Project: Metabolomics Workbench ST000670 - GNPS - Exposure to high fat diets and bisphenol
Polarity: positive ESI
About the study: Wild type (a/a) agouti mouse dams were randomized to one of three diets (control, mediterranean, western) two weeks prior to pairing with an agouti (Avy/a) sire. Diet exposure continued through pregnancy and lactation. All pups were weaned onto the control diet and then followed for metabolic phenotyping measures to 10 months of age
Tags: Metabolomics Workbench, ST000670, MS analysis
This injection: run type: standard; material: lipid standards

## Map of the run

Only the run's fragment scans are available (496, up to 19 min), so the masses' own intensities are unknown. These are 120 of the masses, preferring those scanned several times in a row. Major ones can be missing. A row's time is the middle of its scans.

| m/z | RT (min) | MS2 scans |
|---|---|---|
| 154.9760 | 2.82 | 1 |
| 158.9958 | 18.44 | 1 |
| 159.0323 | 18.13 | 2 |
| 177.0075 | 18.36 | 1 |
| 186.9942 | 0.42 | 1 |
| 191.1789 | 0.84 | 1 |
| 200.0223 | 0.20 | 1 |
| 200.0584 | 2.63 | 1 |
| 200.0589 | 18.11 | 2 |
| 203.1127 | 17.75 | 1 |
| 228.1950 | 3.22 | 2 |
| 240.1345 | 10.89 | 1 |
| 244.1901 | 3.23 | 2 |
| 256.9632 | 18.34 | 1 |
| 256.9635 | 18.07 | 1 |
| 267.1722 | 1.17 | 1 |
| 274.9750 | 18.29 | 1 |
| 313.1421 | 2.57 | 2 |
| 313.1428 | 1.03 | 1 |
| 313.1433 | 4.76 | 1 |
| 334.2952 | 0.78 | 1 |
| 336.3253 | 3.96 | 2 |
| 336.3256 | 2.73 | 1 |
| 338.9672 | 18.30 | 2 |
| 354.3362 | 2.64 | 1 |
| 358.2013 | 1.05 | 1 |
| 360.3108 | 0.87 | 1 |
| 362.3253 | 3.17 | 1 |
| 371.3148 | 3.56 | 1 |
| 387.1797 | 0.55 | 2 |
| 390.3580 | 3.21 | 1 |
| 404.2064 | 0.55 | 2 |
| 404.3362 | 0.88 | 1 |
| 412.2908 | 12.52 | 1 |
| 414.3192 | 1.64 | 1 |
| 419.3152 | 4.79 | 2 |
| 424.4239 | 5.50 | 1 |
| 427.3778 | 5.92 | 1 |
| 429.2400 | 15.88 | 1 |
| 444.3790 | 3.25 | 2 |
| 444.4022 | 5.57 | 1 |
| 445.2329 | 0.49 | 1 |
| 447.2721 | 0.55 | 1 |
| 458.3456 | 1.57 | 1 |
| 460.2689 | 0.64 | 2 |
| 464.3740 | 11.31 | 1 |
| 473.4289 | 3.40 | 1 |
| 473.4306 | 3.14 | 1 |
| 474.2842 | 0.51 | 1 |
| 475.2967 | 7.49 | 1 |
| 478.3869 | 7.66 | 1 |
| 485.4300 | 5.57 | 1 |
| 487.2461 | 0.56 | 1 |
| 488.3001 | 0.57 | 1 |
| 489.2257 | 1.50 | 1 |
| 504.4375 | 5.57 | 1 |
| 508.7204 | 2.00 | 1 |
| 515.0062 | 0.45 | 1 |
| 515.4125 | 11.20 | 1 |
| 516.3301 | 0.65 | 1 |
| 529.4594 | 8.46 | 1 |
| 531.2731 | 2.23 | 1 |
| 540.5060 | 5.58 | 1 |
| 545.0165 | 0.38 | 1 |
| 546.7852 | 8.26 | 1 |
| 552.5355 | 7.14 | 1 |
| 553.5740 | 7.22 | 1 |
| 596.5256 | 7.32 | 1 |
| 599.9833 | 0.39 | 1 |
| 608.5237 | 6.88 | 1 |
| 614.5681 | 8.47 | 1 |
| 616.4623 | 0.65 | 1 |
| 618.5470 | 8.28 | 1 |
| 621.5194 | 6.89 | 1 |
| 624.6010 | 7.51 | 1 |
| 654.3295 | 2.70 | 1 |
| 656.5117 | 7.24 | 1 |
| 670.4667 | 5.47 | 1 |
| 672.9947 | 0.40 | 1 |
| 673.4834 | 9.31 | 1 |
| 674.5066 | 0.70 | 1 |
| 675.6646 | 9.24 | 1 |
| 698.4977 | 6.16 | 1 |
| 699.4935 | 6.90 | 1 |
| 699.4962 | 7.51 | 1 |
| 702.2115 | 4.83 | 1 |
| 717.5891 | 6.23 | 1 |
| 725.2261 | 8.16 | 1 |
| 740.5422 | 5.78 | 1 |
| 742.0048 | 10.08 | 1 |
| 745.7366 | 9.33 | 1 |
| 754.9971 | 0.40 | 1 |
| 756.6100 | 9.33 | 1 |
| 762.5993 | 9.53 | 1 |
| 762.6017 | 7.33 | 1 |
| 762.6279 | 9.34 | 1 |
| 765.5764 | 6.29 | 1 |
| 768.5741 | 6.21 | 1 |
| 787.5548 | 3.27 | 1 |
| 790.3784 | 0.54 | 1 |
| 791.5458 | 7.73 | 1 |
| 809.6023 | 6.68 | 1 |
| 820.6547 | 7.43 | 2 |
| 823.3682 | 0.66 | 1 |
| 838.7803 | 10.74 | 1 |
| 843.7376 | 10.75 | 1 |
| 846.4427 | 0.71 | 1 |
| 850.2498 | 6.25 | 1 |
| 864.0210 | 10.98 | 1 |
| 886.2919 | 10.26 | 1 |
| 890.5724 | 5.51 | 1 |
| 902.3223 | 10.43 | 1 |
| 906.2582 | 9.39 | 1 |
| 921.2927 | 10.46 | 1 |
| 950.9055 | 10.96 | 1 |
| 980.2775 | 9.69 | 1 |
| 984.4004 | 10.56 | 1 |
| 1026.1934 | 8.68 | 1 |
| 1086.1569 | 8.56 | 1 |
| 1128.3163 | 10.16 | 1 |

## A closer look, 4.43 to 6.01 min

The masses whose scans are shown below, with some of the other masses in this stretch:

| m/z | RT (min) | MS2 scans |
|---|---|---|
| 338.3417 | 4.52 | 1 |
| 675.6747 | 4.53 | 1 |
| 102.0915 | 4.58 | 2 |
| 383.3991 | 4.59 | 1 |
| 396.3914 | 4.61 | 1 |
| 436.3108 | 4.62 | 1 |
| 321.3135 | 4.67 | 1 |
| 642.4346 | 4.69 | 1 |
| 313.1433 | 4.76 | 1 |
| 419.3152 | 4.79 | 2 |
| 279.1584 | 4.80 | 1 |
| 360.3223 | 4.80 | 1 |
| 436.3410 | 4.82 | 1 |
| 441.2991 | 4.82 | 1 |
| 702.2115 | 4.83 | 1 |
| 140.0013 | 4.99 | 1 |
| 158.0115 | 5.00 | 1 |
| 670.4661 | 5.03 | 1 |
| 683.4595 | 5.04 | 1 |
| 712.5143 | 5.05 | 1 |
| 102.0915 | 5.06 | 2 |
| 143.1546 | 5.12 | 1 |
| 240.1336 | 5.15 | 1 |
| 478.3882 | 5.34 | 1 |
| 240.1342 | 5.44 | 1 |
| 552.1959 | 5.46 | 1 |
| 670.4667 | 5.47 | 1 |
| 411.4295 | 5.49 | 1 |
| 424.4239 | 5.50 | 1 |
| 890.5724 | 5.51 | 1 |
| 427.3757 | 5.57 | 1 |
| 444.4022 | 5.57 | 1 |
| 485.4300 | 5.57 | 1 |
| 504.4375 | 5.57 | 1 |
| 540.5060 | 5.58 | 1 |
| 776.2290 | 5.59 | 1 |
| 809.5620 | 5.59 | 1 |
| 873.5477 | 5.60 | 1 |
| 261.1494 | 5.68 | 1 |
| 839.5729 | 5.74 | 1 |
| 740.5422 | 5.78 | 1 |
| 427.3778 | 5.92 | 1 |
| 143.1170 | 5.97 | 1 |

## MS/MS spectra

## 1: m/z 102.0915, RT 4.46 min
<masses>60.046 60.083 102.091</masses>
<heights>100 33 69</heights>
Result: Best ion formula, uncertain: C5H12NO+.

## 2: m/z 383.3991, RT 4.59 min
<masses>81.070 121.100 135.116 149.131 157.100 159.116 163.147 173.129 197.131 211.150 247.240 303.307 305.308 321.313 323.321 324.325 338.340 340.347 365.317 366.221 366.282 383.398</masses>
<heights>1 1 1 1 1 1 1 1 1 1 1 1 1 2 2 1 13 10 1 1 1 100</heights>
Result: [M+H]+ of C24H50N2O; a weak lead is N-[3-(dimethylamino)propyl]nonadecanamide, CCCCCCCCCCCCCCCCCCC(=O)NCCCN(C)C or something close to it. Confidence 0.50.
Possible structures for C24H50N2O [M+H]+ (probability): 0.19 N-[3-(dimethylamino)propyl]nonadecanamide, CCCCCCCCCCCCCCCCCCC(=O)NCCCN(C)C; 0.07 N-[4-(dimethylamino)butyl]octadecanamide, CCCCCCCCCCCCCCCCCC(=O)NCCCCN(C)C; 0.04 N-[2-(dimethylamino)ethyl]icosanamide, CCCCCCCCCCCCCCCCCCCC(=O)NCCN(C)C; 0.70 none of these
Fragment ions: 383.398 = precursor; 338.340 = C22H44NO+ (loss of C2H7N); 163.147 = C12H19+; 149.131 = C11H17+; 135.116 = C10H15+; 121.100 = C9H13+; 81.070 = C6H9+

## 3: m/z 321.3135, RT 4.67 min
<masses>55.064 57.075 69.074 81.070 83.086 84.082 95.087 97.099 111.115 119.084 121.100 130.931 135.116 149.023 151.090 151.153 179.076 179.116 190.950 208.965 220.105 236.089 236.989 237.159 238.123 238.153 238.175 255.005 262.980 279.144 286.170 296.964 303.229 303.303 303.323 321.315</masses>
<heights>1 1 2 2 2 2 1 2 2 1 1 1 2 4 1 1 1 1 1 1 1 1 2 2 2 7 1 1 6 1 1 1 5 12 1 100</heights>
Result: Precursor loses H2O to 303.303. Fragments with one fitting formula: 84.082 C5H10N+, 83.086 C6H11+, 81.070 C6H9+. Possible markers: 84.082 (lysine or pipecolate immonium). No confident formula. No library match.

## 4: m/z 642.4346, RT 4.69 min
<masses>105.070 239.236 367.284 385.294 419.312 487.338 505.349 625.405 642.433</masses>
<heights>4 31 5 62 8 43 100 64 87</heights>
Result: Precursor loses NH3 to 625.405. Tentative formulas, best first: C38H60NO7+ 0.56. If C38H60NO7+: assigned ions: 625.405 C38H57O7+, 505.349 C30H49O6+, 487.338 C30H47O5+, 419.312 C26H43O4+, 385.294 C22H41O5+, 367.284 C22H39O4+, 239.236 C16H31O+. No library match.

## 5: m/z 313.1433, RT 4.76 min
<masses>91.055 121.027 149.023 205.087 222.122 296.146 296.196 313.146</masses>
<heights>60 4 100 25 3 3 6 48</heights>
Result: Likely Benzyl butyl phthalate, CCCCOC(=O)c1ccccc1C(=O)OCc1ccccc1 or a close isomer (C19H20O4, [M+H]+). Confidence 0.79.
Possible structures for C19H20O4 [M+H]+ (probability): 0.44 Benzyl butyl phthalate, CCCCOC(=O)c1ccccc1C(=O)OCc1ccccc1; 0.56 none of these
Fragment ions: 205.087 = C12H13O3+ (loss of C7H8O); 149.023 = C8H5O3+ (loss of C11H16O); 121.027 = C7H5O2+ (loss of C12H16O2); 91.055 = C7H7+

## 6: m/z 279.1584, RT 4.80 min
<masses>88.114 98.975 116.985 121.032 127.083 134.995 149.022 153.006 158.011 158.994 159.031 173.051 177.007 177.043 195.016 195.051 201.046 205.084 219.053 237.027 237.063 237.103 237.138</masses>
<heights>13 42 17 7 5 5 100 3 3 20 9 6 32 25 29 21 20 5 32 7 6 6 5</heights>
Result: Likely formula C16H22O4 ([M+H]+, ion C16H23O4+). Much of the strong signal is not assigned to this ion.

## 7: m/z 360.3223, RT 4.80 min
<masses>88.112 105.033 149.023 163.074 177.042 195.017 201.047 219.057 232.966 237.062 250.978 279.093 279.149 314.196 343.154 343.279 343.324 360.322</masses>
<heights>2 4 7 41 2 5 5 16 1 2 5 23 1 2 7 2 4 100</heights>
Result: Best ion formula, uncertain: C22H43NNaO+. This ion alone may not settle the call.

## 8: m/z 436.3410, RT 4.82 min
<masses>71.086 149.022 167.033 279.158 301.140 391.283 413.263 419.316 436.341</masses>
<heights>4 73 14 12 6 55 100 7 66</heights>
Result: Likely formula C26H42O4 ([M+NH4]+, ion C26H46NO4+). This scan alone may not settle the call. Confidence 0.88.
Fragment ions: 436.341 = precursor; 419.316 = C26H43O4+ (loss of NH3); 391.283 = C24H39O4+ (loss of C2H7N); 279.158 = C16H23O4+ (loss of C10H23N); 167.033 = C8H7O4+; 149.022 = C8H5O3+

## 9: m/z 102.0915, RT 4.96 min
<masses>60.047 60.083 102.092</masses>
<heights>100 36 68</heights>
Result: Best ion formula, uncertain: C5H12NO+.

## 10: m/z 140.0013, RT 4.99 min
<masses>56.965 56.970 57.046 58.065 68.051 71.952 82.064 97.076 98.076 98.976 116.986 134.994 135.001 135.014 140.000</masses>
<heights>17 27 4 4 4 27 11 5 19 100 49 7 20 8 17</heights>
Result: Likely inorganic or metal-containing ion. Confidence 0.80.

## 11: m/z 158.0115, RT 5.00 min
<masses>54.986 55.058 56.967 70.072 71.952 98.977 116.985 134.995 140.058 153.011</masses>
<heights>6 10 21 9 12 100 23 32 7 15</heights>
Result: Likely inorganic or metal-containing ion. Confidence 0.80.

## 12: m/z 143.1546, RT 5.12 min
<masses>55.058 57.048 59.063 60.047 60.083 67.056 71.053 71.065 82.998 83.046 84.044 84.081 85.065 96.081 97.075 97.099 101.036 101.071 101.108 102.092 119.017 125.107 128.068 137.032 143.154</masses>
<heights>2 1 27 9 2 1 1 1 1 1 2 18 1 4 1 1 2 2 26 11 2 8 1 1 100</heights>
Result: Precursor loses C3H6 to 101.108, C3H9N to 84.081. Fragments with one fitting formula: 101.108 C5H13N2+, 84.081 C5H10N+. Possible markers: 84.081 (lysine or pipecolate immonium). No confident formula. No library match.

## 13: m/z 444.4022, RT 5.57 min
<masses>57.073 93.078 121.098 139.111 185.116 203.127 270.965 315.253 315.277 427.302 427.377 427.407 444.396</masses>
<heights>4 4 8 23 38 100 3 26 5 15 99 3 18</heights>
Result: Likely formula C26H50O4 ([M+NH4]+, ion C26H54NO4+). Confidence 1.00. Likely class: Fatty Acyls.
Fragment ions: 427.377 = C26H51O4+ (loss of NH3); 315.253 = C18H35O4+ (loss of C8H19N); 203.127 = C10H19O4+; 185.116 = C10H17O3+; 139.111 = C9H15O+

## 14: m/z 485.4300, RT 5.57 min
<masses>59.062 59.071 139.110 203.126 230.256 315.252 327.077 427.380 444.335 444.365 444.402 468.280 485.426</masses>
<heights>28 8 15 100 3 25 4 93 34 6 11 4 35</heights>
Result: Ion formula C28H57N2O4+; adduct and structure open. This ion alone may not settle the call. Confidence 0.96.
Fragment ions: 485.426 = precursor; 444.402 = C26H54NO4+ (loss of C2H3N); 427.380 = C26H51O4+ (loss of C2H6N2); 315.252 = C18H35O4+ (loss of C10H22N2); 203.126 = C10H19O4+; 139.110 = C9H15O+

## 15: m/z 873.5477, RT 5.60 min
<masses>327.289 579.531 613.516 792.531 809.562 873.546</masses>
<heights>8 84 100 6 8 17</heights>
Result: Lipid PI 37:4 (C46H81O13P, [M+H]+); chains and positions are not fixed. Confidence 0.91.
Fragment ions: 873.546 = precursor; 613.516 = C40H69O4+; 579.531 = C37H71O4+; 327.289 = C20H39O3+

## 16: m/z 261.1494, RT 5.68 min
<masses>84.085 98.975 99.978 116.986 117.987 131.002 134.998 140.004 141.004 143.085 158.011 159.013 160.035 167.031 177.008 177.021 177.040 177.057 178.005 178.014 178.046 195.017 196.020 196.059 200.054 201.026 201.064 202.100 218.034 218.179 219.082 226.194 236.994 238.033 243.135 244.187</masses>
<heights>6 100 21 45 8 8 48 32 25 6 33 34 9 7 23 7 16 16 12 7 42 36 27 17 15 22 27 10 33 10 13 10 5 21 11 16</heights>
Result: Best ion formula, uncertain: C16H21O3+. This ion alone may not settle the call.

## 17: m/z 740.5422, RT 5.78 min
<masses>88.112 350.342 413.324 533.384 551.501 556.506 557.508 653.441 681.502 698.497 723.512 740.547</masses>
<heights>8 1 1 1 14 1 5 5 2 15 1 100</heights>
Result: Precursor ion composition C38H79NO10P+; no structure assigned.
Fragment ions: 740.547 = precursor; 723.512 = C38H76O10P+ (loss of NH3); 698.497 = C35H73NO10P+ (loss of C3H6); 681.502 = C36H74O9P+ (loss of C2H5NO); 653.441 = C33H66O10P+ (loss of C5H13N); 556.506 = C37H66NO2+; 551.501 = C35H67O4+; 350.342 = C23H44NO+; 88.112 = C5H14N+

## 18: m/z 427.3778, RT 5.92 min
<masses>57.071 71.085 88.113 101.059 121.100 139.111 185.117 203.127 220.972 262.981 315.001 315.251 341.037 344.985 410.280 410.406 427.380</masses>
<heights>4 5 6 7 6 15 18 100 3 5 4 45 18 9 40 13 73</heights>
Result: Ion formula C26H51O4+; adduct and structure open. Confidence 0.97.
Fragment ions: 427.380 = precursor; 315.251 = C18H35O4+ (loss of C8H16); 203.127 = C10H19O4+; 185.117 = C10H17O3+; 139.111 = C9H15O+; 121.100 = C9H13+; 101.059 = C5H9O2+; 71.085 = C5H11+

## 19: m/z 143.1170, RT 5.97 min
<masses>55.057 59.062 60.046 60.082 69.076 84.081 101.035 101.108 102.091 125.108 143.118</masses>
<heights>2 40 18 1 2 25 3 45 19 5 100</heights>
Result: Ion formula C7H15N2O+; adduct and structure open. Confidence 0.97.
Fragment ions: 143.118 = precursor; 125.108 = C7H13N2+ (loss of H2O); 102.091 = C5H12NO+ (loss of C2H3N); 101.108 = C5H13N2+ (loss of C2H2O); 84.081 = C5H10N+ (loss of C2H5NO)

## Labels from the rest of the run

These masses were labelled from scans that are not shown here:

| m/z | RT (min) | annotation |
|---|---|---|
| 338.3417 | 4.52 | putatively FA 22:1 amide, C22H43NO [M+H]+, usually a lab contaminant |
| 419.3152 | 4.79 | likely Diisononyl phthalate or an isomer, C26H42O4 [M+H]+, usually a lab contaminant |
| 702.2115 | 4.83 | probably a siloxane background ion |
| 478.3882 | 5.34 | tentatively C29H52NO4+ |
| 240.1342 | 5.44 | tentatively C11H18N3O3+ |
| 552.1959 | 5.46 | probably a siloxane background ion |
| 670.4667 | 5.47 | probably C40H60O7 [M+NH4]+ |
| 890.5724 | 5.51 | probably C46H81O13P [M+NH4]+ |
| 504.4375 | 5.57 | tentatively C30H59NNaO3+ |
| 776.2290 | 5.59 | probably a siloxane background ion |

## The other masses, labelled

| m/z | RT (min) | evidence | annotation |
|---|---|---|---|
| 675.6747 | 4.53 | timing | probably [2M+H]+ of the molecule that gives 338.3417 (putatively FA 22:1 amide), usually a lab contaminant |
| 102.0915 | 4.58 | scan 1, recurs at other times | tentatively C5H12NO+ (perhaps background, or a peak's tail) |
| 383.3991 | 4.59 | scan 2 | tentatively N-[3-(dimethylamino)propyl]nonadecanamide or an isomer, C24H50N2O [M+H]+ |
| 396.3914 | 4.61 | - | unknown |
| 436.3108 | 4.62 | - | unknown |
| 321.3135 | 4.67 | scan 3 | unknown |
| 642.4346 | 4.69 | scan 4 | unknown |
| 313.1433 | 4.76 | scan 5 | likely Benzyl butyl phthalate or an isomer, C19H20O4 [M+H]+, usually a lab contaminant |
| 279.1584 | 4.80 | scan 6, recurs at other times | probably C16H22O4 [M+H]+ (the spectrum may be mixed) (perhaps background, or a peak's tail) |
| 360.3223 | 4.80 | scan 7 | tentatively C22H43NNaO+ |
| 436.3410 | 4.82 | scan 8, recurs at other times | probably C26H42O4 [M+NH4]+ (perhaps background, or a peak's tail) |
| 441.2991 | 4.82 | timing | probably [M+Na]+ of the molecule that gives 419.3152 (likely Diisononyl phthalate or an isomer), usually a lab contaminant |
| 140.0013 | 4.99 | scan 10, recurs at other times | probably an inorganic or metal-containing ion (perhaps background, or a peak's tail) |
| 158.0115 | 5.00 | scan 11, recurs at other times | probably an inorganic or metal-containing ion (perhaps background, or a peak's tail) |
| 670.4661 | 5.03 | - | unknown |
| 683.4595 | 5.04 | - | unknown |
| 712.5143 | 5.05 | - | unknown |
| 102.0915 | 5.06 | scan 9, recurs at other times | tentatively C5H12NO+ (perhaps background, or a peak's tail) |
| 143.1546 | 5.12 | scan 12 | unknown |
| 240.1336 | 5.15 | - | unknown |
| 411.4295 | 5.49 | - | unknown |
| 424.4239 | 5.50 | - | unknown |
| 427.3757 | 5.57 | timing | probably [M+H]+ of the molecule that gives 444.4022 (C26H50O4) |
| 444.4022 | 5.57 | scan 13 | probably C26H50O4 [M+NH4]+ |
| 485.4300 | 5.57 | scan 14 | probably C28H57N2O4+ |
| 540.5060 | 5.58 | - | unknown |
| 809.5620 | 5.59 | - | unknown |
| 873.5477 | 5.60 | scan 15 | PI 37:4, C46H81O13P [M+H]+ |
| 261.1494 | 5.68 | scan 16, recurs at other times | tentatively C16H21O3+ (perhaps background, or a peak's tail) |
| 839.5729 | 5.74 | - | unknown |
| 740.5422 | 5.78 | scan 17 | C38H79NO10P+ |
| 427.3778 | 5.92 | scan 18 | C26H51O4+ |
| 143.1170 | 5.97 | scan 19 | C7H15N2O+ |

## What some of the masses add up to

- At 4.52 min, 2 masses probably come from one molecule, putatively FA 22:1 amide (C22H43NO), usually a lab contaminant: 338.3417 [M+H]+ and 675.6747 [2M+H]+.
- At 4.79 min, 2 masses probably come from one molecule, likely Diisononyl phthalate or an isomer (C26H42O4), usually a lab contaminant: 419.3152 [M+H]+ and 441.2991 [M+Na]+.
- At 5.57 min, 2 masses probably come from one molecule, C26H50O4: 444.4022 [M+NH4]+ and 427.3757 [M+H]+.